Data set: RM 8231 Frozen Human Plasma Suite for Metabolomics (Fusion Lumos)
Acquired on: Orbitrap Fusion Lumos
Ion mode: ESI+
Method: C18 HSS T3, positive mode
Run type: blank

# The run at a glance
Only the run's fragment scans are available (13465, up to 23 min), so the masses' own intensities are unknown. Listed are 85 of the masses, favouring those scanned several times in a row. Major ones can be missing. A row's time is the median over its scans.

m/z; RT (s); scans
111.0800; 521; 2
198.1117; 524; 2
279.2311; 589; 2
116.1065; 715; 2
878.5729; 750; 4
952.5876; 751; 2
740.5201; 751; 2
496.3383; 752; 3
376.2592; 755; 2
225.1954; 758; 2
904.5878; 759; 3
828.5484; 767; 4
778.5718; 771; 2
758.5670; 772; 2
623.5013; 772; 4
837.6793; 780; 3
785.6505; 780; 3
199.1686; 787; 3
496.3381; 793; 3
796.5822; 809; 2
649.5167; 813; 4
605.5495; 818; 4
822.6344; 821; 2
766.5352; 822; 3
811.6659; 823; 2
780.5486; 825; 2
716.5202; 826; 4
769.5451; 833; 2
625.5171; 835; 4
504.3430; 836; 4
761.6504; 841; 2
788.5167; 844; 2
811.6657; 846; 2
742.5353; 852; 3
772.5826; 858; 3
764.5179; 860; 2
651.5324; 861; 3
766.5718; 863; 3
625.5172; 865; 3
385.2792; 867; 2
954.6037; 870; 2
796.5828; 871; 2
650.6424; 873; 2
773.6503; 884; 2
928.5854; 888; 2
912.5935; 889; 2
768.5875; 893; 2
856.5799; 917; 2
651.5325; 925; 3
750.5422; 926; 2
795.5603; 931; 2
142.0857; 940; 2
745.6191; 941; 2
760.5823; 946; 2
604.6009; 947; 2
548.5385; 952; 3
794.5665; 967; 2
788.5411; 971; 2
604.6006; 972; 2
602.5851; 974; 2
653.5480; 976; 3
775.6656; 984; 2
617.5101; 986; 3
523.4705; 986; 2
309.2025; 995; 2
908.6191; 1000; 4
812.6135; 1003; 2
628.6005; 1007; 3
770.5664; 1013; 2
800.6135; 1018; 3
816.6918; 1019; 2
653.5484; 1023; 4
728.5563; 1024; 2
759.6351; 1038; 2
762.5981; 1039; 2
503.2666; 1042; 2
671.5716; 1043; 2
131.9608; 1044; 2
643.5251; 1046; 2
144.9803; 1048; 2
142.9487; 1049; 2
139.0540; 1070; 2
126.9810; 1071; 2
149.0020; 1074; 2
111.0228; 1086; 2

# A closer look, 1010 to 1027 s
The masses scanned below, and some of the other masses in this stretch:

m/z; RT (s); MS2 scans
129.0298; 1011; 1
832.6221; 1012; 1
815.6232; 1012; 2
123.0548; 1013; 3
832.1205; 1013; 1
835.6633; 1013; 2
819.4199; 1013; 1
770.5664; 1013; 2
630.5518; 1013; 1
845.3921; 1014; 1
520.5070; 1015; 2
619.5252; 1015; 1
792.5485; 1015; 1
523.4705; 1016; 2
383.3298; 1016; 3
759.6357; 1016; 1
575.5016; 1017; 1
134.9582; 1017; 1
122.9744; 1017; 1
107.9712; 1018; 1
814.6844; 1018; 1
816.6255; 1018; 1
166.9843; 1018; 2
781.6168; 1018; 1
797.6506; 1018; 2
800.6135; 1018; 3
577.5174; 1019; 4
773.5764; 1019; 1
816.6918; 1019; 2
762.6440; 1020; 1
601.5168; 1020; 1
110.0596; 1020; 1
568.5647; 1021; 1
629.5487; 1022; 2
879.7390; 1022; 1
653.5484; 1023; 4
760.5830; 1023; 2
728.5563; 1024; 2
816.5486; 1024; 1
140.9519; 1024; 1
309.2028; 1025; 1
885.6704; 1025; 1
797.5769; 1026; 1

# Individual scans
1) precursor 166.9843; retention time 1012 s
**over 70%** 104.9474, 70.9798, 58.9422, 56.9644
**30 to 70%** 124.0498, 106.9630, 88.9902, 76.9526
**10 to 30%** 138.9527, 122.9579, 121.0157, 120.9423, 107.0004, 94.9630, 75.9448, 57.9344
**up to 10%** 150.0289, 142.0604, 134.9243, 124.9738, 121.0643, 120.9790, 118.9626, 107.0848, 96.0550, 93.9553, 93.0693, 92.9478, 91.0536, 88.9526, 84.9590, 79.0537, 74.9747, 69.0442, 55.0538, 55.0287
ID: Likely inorganic or metal-containing ion.

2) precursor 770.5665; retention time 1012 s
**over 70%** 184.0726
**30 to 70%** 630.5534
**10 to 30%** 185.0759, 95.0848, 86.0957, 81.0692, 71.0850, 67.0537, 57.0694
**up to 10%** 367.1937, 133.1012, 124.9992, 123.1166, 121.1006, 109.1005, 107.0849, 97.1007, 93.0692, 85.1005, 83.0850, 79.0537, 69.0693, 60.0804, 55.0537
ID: Ion formula probably C43H81NO8P+. Class: Glycerophospholipids. This scan alone may not settle the call.
Peak assignments: m/z 630.5534 C37H77NO4P+ | m/z 184.0726 C5H15NO4P+ | m/z 124.9992 C2H6O4P+ | m/z 121.1006 C9H13+ | m/z 109.1005 C8H13+ | m/z 107.0849 C8H11+ | m/z 97.1007 C7H13+ | m/z 95.0848 C7H11+ | m/z 93.0692 C7H9+ | m/z 86.0957 C5H12N+ | m/z 85.1005 C6H13+ | m/z 83.0850 C6H11+ | m/z 81.0692 C6H9+ | m/z 79.0537 C6H7+ | m/z 71.0850 C5H11+ | m/z 69.0693 C5H9+ | m/z 67.0537 C5H7+ | m/z 60.0804 C3H10N+ | m/z 57.0694 C4H9+

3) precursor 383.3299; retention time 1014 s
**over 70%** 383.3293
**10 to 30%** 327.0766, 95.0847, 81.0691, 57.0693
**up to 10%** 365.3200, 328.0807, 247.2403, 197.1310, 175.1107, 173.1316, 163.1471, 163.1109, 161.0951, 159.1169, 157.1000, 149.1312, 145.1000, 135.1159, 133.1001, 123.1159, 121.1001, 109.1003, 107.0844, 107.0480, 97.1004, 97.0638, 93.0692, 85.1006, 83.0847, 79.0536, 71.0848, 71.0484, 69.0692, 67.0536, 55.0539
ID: [M+H]+ of C27H42O; a weak lead is 3,5-cholestadien-7-one, CC(C)CCCC(C)C1CCC2C3C(=O)C=C4C=CCCC4(C)C3CCC12C or something close to it. Class: Steroids and steroid derivatives.
Peak assignments: m/z 383.3293 precursor | m/z 247.2403 C18H31+ | m/z 197.1310 C15H17+ | m/z 175.1107 C12H15O+ | m/z 173.1316 C13H17+ | m/z 163.1471 C12H19+ | m/z 163.1109 C11H15O+ | m/z 161.0951 C11H13O+ | m/z 157.1000 C12H13+ | m/z 149.1312 C11H17+ | m/z 145.1000 C11H13+ | m/z 135.1159 C10H15+ | m/z 133.1001 C10H13+ | m/z 123.1159 C9H15+ | m/z 121.1001 C9H13+ | m/z 109.1003 C8H13+ | m/z 107.0844 C8H11+ | m/z 107.0480 C7H7O+ | m/z 97.1004 C7H13+ | m/z 97.0638 C6H9O+ | m/z 95.0847 C7H11+ | m/z 93.0692 C7H9+ | m/z 85.1006 C6H13+ | m/z 83.0847 C6H11+ | m/z 81.0691 C6H9+ | m/z 79.0536 C6H7+ | m/z 71.0848 C5H11+ | m/z 71.0484 C4H7O+ | m/z 69.0692 C5H9+ | m/z 67.0536 C5H7+ | m/z 57.0693 C4H9+ | m/z 55.0539 C4H7+
Ranked candidates for C27H42O [M+H]+: 3,5-cholestadien-7-one, CC(C)CCCC(C)C1CCC2C3C(=O)C=C4C=CCCC4(C)C3CCC12C (0.41) | CC(C)CCCC(C)C1CCC2C3=CC=C4CC(=O)CCC4(C)C3CCC21C (0.20) | CC(C)CCCC(C)C1CCC2C3=CC(=O)C4CC=CCC4(C)C3CCC21C (0.06) | other (0.33)

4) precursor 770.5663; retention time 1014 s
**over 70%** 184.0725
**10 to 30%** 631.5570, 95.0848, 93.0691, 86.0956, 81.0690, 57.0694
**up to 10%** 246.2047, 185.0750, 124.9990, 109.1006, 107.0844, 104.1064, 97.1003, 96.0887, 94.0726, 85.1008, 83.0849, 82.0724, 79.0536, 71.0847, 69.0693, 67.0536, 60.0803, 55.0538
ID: Ion formula probably C43H81NO8P+. Class: Glycerophospholipids. This scan alone may not settle the call.
Peak assignments: m/z 184.0725 C5H15NO4P+ | m/z 124.9990 C2H6O4P+ | m/z 109.1006 C8H13+ | m/z 107.0844 C8H11+ | m/z 104.1064 C5H14NO+ | m/z 97.1003 C7H13+ | m/z 95.0848 C7H11+ | m/z 93.0691 C7H9+ | m/z 86.0956 C5H12N+ | m/z 85.1008 C6H13+ | m/z 83.0849 C6H11+ | m/z 81.0690 C6H9+ | m/z 79.0536 C6H7+ | m/z 71.0847 C5H11+ | m/z 67.0536 C5H7+ | m/z 57.0694 C4H9+ | m/z 55.0538 C4H7+

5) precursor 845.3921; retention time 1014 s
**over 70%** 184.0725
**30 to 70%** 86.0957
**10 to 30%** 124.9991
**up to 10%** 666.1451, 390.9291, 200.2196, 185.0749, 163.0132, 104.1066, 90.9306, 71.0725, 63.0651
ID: Fragments with one fitting formula: 104.1066 C5H14NO+, 86.0957 C5H12N+. No confident formula. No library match.

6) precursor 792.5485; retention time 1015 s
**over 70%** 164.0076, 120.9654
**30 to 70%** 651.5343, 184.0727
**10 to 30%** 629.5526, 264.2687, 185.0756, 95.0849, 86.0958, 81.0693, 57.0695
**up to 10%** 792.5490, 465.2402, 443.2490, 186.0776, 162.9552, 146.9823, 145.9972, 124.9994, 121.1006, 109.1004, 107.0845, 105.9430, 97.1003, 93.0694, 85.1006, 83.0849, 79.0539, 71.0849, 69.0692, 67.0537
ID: Ion formula C43H80NNaO8P+; adduct and structure open. Class: Glycerophospholipids.
Peak assignments: m/z 792.5490 precursor | m/z 443.2490 C21H41NaO6P+ | m/z 164.0076 C2H8NNaO4P+ | m/z 146.9823 C4H4O4P+ | m/z 145.9972 C2H6NNaO3P+ | m/z 121.1006 C9H13+ | m/z 109.1004 C8H13+ | m/z 107.0845 C8H11+ | m/z 97.1003 C7H13+ | m/z 95.0849 C7H11+ | m/z 93.0694 C7H9+ | m/z 86.0958 C5H12N+ | m/z 85.1006 C6H13+ | m/z 83.0849 C6H11+ | m/z 81.0693 C6H9+ | m/z 79.0539 C6H7+ | m/z 71.0849 C5H11+ | m/z 69.0692 C5H9+ | m/z 67.0537 C5H7+ | m/z 57.0695 C4H9+

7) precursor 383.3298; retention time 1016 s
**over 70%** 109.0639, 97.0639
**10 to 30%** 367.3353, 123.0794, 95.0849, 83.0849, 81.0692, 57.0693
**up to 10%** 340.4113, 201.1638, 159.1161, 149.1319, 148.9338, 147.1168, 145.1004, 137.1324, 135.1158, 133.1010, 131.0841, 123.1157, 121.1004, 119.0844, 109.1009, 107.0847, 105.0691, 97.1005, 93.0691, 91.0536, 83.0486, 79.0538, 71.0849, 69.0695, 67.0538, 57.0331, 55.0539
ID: Ion formula C27H43O+; adduct and structure open. Class: Steroids and steroid derivatives.
Peak assignments: m/z 159.1161 C12H15+ | m/z 149.1319 C11H17+ | m/z 147.1168 C11H15+ | m/z 145.1004 C11H13+ | m/z 135.1158 C10H15+ | m/z 133.1010 C10H13+ | m/z 131.0841 C10H11+ | m/z 123.1157 C9H15+ | m/z 123.0794 C8H11O+ | m/z 121.1004 C9H13+ | m/z 119.0844 C9H11+ | m/z 109.1009 C8H13+ | m/z 109.0639 C7H9O+ | m/z 107.0847 C8H11+ | m/z 105.0691 C8H9+ | m/z 97.1005 C7H13+ | m/z 97.0639 C6H9O+ | m/z 95.0849 C7H11+ | m/z 93.0691 C7H9+ | m/z 91.0536 C7H7+ | m/z 83.0849 C6H11+ | m/z 83.0486 C5H7O+ | m/z 81.0692 C6H9+ | m/z 79.0538 C6H7+ | m/z 71.0849 C5H11+ | m/z 69.0695 C5H9+ | m/z 67.0538 C5H7+ | m/z 57.0693 C4H9+ | m/z 57.0331 C3H5O+ | m/z 55.0539 C4H7+

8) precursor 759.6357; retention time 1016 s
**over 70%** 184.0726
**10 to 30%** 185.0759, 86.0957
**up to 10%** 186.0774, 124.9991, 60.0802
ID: sphingomyelin; SM 38:1;O2; C43H87N2O6P; [M+H]+.
Peak assignments: m/z 184.0726 C5H15NO4P+ | m/z 124.9991 C2H6O4P+ | m/z 86.0957 C5H12N+

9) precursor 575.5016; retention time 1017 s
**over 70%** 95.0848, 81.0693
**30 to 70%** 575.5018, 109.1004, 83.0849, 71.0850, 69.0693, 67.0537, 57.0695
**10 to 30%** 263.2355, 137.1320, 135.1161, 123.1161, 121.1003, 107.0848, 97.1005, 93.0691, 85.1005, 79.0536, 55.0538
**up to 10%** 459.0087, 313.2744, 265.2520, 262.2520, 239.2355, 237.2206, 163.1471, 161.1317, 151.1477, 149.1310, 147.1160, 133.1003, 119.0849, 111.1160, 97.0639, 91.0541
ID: Likely formula C37H68O5 ([M+H-H2O]+, ion C37H67O4+). Class: Glycerolipids.
Peak assignments: m/z 575.5018 precursor | m/z 263.2355 C18H31O+ | m/z 239.2355 C16H31O+ | m/z 237.2206 C16H29O+ | m/z 161.1317 C12H17+ | m/z 151.1477 C11H19+ | m/z 149.1310 C11H17+ | m/z 147.1160 C11H15+ | m/z 137.1320 C10H17+ | m/z 135.1161 C10H15+ | m/z 133.1003 C10H13+ | m/z 123.1161 C9H15+ | m/z 121.1003 C9H13+ | m/z 119.0849 C9H11+ | m/z 111.1160 C8H15+ | m/z 109.1004 C8H13+ | m/z 107.0848 C8H11+ | m/z 97.1005 C7H13+ | m/z 95.0848 C7H11+ | m/z 93.0691 C7H9+ | m/z 91.0541 C7H7+ | m/z 85.1005 C6H13+ | m/z 83.0849 C6H11+ | m/z 81.0693 C6H9+ | m/z 79.0536 C6H7+ | m/z 71.0850 C5H11+ | m/z 69.0693 C5H9+ | m/z 67.0537 C5H7+ | m/z 57.0695 C4H9+ | m/z 55.0538 C4H7+

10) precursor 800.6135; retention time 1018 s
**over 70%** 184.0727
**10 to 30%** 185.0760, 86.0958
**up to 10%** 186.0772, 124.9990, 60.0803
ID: Ion formula C45H87NO8P+; adduct and structure open. Class: Glycerophospholipids.
Peak assignments: m/z 184.0727 C5H15NO4P+ | m/z 124.9990 C2H6O4P+ | m/z 86.0958 C5H12N+

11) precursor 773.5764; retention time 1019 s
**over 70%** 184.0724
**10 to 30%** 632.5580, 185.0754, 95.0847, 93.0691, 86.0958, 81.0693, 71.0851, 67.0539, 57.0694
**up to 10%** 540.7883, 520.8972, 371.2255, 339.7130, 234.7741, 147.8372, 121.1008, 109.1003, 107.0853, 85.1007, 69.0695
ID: Ion formula probably C42H82N2O8P+. Class: Glycerophospholipids. This ion alone may not settle the call.
Peak assignments: m/z 632.5580 C40H74NO4+ | m/z 184.0724 C5H15NO4P+ | m/z 121.1008 C9H13+ | m/z 109.1003 C8H13+ | m/z 107.0853 C8H11+ | m/z 95.0847 C7H11+ | m/z 93.0691 C7H9+ | m/z 86.0958 C5H12N+ | m/z 85.1007 C6H13+ | m/z 81.0693 C6H9+ | m/z 71.0851 C5H11+ | m/z 69.0695 C5H9+ | m/z 67.0539 C5H7+ | m/z 57.0694 C4H9+

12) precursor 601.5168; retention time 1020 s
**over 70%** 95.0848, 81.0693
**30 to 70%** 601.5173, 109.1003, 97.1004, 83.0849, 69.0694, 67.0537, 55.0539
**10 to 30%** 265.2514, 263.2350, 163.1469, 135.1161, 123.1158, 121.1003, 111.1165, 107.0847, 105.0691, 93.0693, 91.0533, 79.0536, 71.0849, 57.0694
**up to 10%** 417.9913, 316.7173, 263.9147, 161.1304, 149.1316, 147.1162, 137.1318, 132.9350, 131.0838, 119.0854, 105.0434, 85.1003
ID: Likely formula C39H70O5 ([M+H-H2O]+, ion C39H69O4+). Class: Glycerolipids.
Peak assignments: m/z 601.5173 precursor | m/z 265.2514 C18H33O+ | m/z 263.2350 C18H31O+ | m/z 163.1469 C12H19+ | m/z 161.1304 C12H17+ | m/z 149.1316 C11H17+ | m/z 147.1162 C11H15+ | m/z 137.1318 C10H17+ | m/z 135.1161 C10H15+ | m/z 131.0838 C10H11+ | m/z 123.1158 C9H15+ | m/z 121.1003 C9H13+ | m/z 119.0854 C9H11+ | m/z 111.1165 C8H15+ | m/z 109.1003 C8H13+ | m/z 107.0847 C8H11+ | m/z 105.0691 C8H9+ | m/z 97.1004 C7H13+ | m/z 95.0848 C7H11+ | m/z 93.0693 C7H9+ | m/z 91.0533 C7H7+ | m/z 85.1003 C6H13+ | m/z 83.0849 C6H11+ | m/z 81.0693 C6H9+ | m/z 79.0536 C6H7+ | m/z 71.0849 C5H11+ | m/z 69.0694 C5H9+ | m/z 67.0537 C5H7+ | m/z 57.0694 C4H9+ | m/z 55.0539 C4H7+

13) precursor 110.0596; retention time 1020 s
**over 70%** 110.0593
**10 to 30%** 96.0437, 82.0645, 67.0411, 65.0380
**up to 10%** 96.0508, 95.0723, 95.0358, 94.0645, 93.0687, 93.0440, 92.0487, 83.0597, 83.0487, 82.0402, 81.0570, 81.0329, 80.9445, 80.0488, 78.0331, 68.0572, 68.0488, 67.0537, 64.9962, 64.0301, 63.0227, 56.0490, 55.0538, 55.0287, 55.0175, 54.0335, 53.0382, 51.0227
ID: Ion formula C6H8NO+; adduct and structure open.
Peak assignments: m/z 110.0593 precursor | m/z 96.0437 C5H6NO+ | m/z 95.0358 C5H5NO+• | m/z 92.0487 C6H6N+ | m/z 83.0487 C5H7O+ | m/z 82.0645 C5H8N+ | m/z 81.0329 C5H5O+ | m/z 80.0488 C5H6N+ | m/z 78.0331 C5H4N+ | m/z 68.0488 C4H6N+ | m/z 67.0537 C5H7+ | m/z 65.0380 C5H5+ | m/z 63.0227 C5H3+ | m/z 56.0490 C3H6N+ | m/z 55.0538 C4H7+ | m/z 55.0175 C3H3O+ | m/z 54.0335 C3H4N+ | m/z 53.0382 C4H5+ | m/z 51.0227 C4H3+

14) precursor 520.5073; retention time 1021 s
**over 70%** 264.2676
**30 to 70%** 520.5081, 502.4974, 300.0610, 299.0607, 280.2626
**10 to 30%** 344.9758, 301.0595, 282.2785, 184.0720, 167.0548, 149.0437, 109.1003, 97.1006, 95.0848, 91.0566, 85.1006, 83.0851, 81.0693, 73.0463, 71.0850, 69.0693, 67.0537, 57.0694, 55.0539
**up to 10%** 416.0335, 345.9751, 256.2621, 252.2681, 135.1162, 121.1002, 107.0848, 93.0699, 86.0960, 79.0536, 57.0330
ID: ceramide; Cer 18:1;O2/16:0; C34H67NO3; [M+H-H2O]+. Double-bond positions are not determined.
Peak assignments: m/z 520.5081 precursor | m/z 264.2676 C18H34N+ | m/z 256.2621 C16H34NO+ | m/z 135.1162 C10H15+ | m/z 121.1002 C9H13+ | m/z 109.1003 C8H13+ | m/z 107.0848 C8H11+ | m/z 97.1006 C7H13+ | m/z 95.0848 C7H11+ | m/z 93.0699 C7H9+ | m/z 85.1006 C6H13+ | m/z 83.0851 C6H11+ | m/z 81.0693 C6H9+ | m/z 79.0536 C6H7+ | m/z 71.0850 C5H11+ | m/z 69.0693 C5H9+ | m/z 67.0537 C5H7+ | m/z 57.0694 C4H9+ | m/z 57.0330 C3H5O+ | m/z 55.0539 C4H7+

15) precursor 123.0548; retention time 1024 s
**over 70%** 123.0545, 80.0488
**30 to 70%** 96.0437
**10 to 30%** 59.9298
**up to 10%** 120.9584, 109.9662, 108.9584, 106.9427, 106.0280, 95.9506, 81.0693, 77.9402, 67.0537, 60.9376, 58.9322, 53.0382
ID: [M+H]+ of C6H6N2O: Nicotinamide, NC(=O)c1cccnc1. Class: Pyridines and derivatives.
Peak assignments: m/z 123.0545 precursor | m/z 96.0437 C5H6NO+ | m/z 80.0488 C5H6N+ | m/z 67.0537 C5H7+ | m/z 53.0382 C4H5+
Ranked candidates for C6H6N2O [M+H]+: Nicotinamide, NC(=O)c1cccnc1 (0.97) | other (0.03)

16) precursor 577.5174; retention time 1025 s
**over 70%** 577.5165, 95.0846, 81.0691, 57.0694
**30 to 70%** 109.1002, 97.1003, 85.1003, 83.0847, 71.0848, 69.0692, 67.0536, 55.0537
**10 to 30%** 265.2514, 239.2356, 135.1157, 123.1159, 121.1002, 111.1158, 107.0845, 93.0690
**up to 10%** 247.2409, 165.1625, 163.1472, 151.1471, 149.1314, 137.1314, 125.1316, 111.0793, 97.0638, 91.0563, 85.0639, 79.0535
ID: Ion formula C37H69O4+; adduct and structure open. Class: Glycerolipids.
Peak assignments: m/z 577.5165 precursor | m/z 265.2514 C18H33O+ | m/z 247.2409 C18H31+ | m/z 239.2356 C16H31O+ | m/z 165.1625 C12H21+ | m/z 151.1471 C11H19+ | m/z 149.1314 C11H17+ | m/z 137.1314 C10H17+ | m/z 135.1157 C10H15+ | m/z 123.1159 C9H15+ | m/z 121.1002 C9H13+ | m/z 111.1158 C8H15+ | m/z 109.1002 C8H13+ | m/z 107.0845 C8H11+ | m/z 97.1003 C7H13+ | m/z 95.0846 C7H11+ | m/z 93.0690 C7H9+ | m/z 85.1003 C6H13+ | m/z 85.0639 C5H9O+ | m/z 83.0847 C6H11+ | m/z 81.0691 C6H9+ | m/z 79.0535 C6H7+ | m/z 71.0848 C5H11+ | m/z 69.0692 C5H9+ | m/z 67.0536 C5H7+ | m/z 57.0694 C4H9+ | m/z 55.0537 C4H7+

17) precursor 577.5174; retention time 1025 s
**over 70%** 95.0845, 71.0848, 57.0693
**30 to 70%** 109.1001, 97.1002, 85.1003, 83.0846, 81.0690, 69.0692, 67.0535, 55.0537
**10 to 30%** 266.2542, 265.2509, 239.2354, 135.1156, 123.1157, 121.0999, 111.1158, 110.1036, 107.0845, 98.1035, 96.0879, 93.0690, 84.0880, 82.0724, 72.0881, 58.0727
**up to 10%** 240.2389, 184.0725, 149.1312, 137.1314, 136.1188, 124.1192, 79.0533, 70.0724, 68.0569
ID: Ion formula C37H69O4+; adduct and structure open. Class: Glycerolipids.
Peak assignments: m/z 265.2509 C18H33O+ | m/z 239.2354 C16H31O+ | m/z 149.1312 C11H17+ | m/z 137.1314 C10H17+ | m/z 135.1156 C10H15+ | m/z 123.1157 C9H15+ | m/z 121.0999 C9H13+ | m/z 111.1158 C8H15+ | m/z 109.1001 C8H13+ | m/z 107.0845 C8H11+ | m/z 97.1002 C7H13+ | m/z 95.0845 C7H11+ | m/z 93.0690 C7H9+ | m/z 85.1003 C6H13+ | m/z 83.0846 C6H11+ | m/z 81.0690 C6H9+ | m/z 79.0533 C6H7+ | m/z 71.0848 C5H11+ | m/z 69.0692 C5H9+ | m/z 67.0535 C5H7+ | m/z 57.0693 C4H9+ | m/z 55.0537 C4H7+

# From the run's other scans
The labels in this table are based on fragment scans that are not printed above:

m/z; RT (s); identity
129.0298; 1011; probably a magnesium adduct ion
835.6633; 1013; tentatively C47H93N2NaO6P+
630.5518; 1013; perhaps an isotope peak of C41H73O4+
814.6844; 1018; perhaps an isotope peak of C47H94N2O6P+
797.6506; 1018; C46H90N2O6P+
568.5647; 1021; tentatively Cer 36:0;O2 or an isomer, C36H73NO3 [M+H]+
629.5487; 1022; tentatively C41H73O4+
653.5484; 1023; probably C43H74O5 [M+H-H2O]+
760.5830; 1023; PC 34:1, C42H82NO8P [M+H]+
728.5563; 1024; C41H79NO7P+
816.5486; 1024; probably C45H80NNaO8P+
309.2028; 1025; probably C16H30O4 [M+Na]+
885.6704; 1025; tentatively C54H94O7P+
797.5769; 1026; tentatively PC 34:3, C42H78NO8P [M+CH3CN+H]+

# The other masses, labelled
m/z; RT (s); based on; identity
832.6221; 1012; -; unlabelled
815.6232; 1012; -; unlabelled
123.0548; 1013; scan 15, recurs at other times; Nicotinamide, C6H6N2O [M+H]+ (perhaps background, or a peak's tail)
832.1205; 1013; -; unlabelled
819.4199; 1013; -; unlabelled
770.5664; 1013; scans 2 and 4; tentatively C43H81NO8P+
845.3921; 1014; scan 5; unlabelled
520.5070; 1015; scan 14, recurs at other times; Cer 18:1;O2/16:0, C34H67NO3 [M+H-H2O]+ (perhaps background, or a peak's tail)
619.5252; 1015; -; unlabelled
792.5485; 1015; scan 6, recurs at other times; C43H80NNaO8P+ (perhaps background, or a peak's tail)
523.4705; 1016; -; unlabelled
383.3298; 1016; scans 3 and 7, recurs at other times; tentatively 3,5-cholestadien-7-one or an isomer, C27H42O [M+H]+ (perhaps background, or a peak's tail)
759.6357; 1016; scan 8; SM 38:1;O2, C43H87N2O6P [M+H]+
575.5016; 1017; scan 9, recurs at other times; probably C37H68O5 [M+H-H2O]+ (perhaps background, or a peak's tail)
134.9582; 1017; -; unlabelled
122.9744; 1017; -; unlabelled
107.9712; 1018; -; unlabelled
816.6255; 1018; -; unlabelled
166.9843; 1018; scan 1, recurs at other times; probably an inorganic or metal-containing ion (perhaps background, or a peak's tail)
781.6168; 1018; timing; probably [M+Na]+ of the molecule that gives 759.6357 (SM 38:1;O2)
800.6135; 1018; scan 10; C45H87NO8P+
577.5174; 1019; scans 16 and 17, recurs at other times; C37H69O4+ (perhaps background, or a peak's tail)
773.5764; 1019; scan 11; tentatively C42H82N2O8P+
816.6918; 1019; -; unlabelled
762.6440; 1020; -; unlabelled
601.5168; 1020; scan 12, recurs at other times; probably C39H70O5 [M+H-H2O]+ (perhaps background, or a peak's tail)
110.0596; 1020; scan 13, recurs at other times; C6H8NO+ (perhaps background, or a peak's tail)
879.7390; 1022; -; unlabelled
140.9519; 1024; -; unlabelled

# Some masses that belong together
- At 1016 s, 2 masses probably come from one molecule, SM 38:1;O2 (C43H87N2O6P): 759.6357 [M+H]+ and 781.6168 [M+Na]+.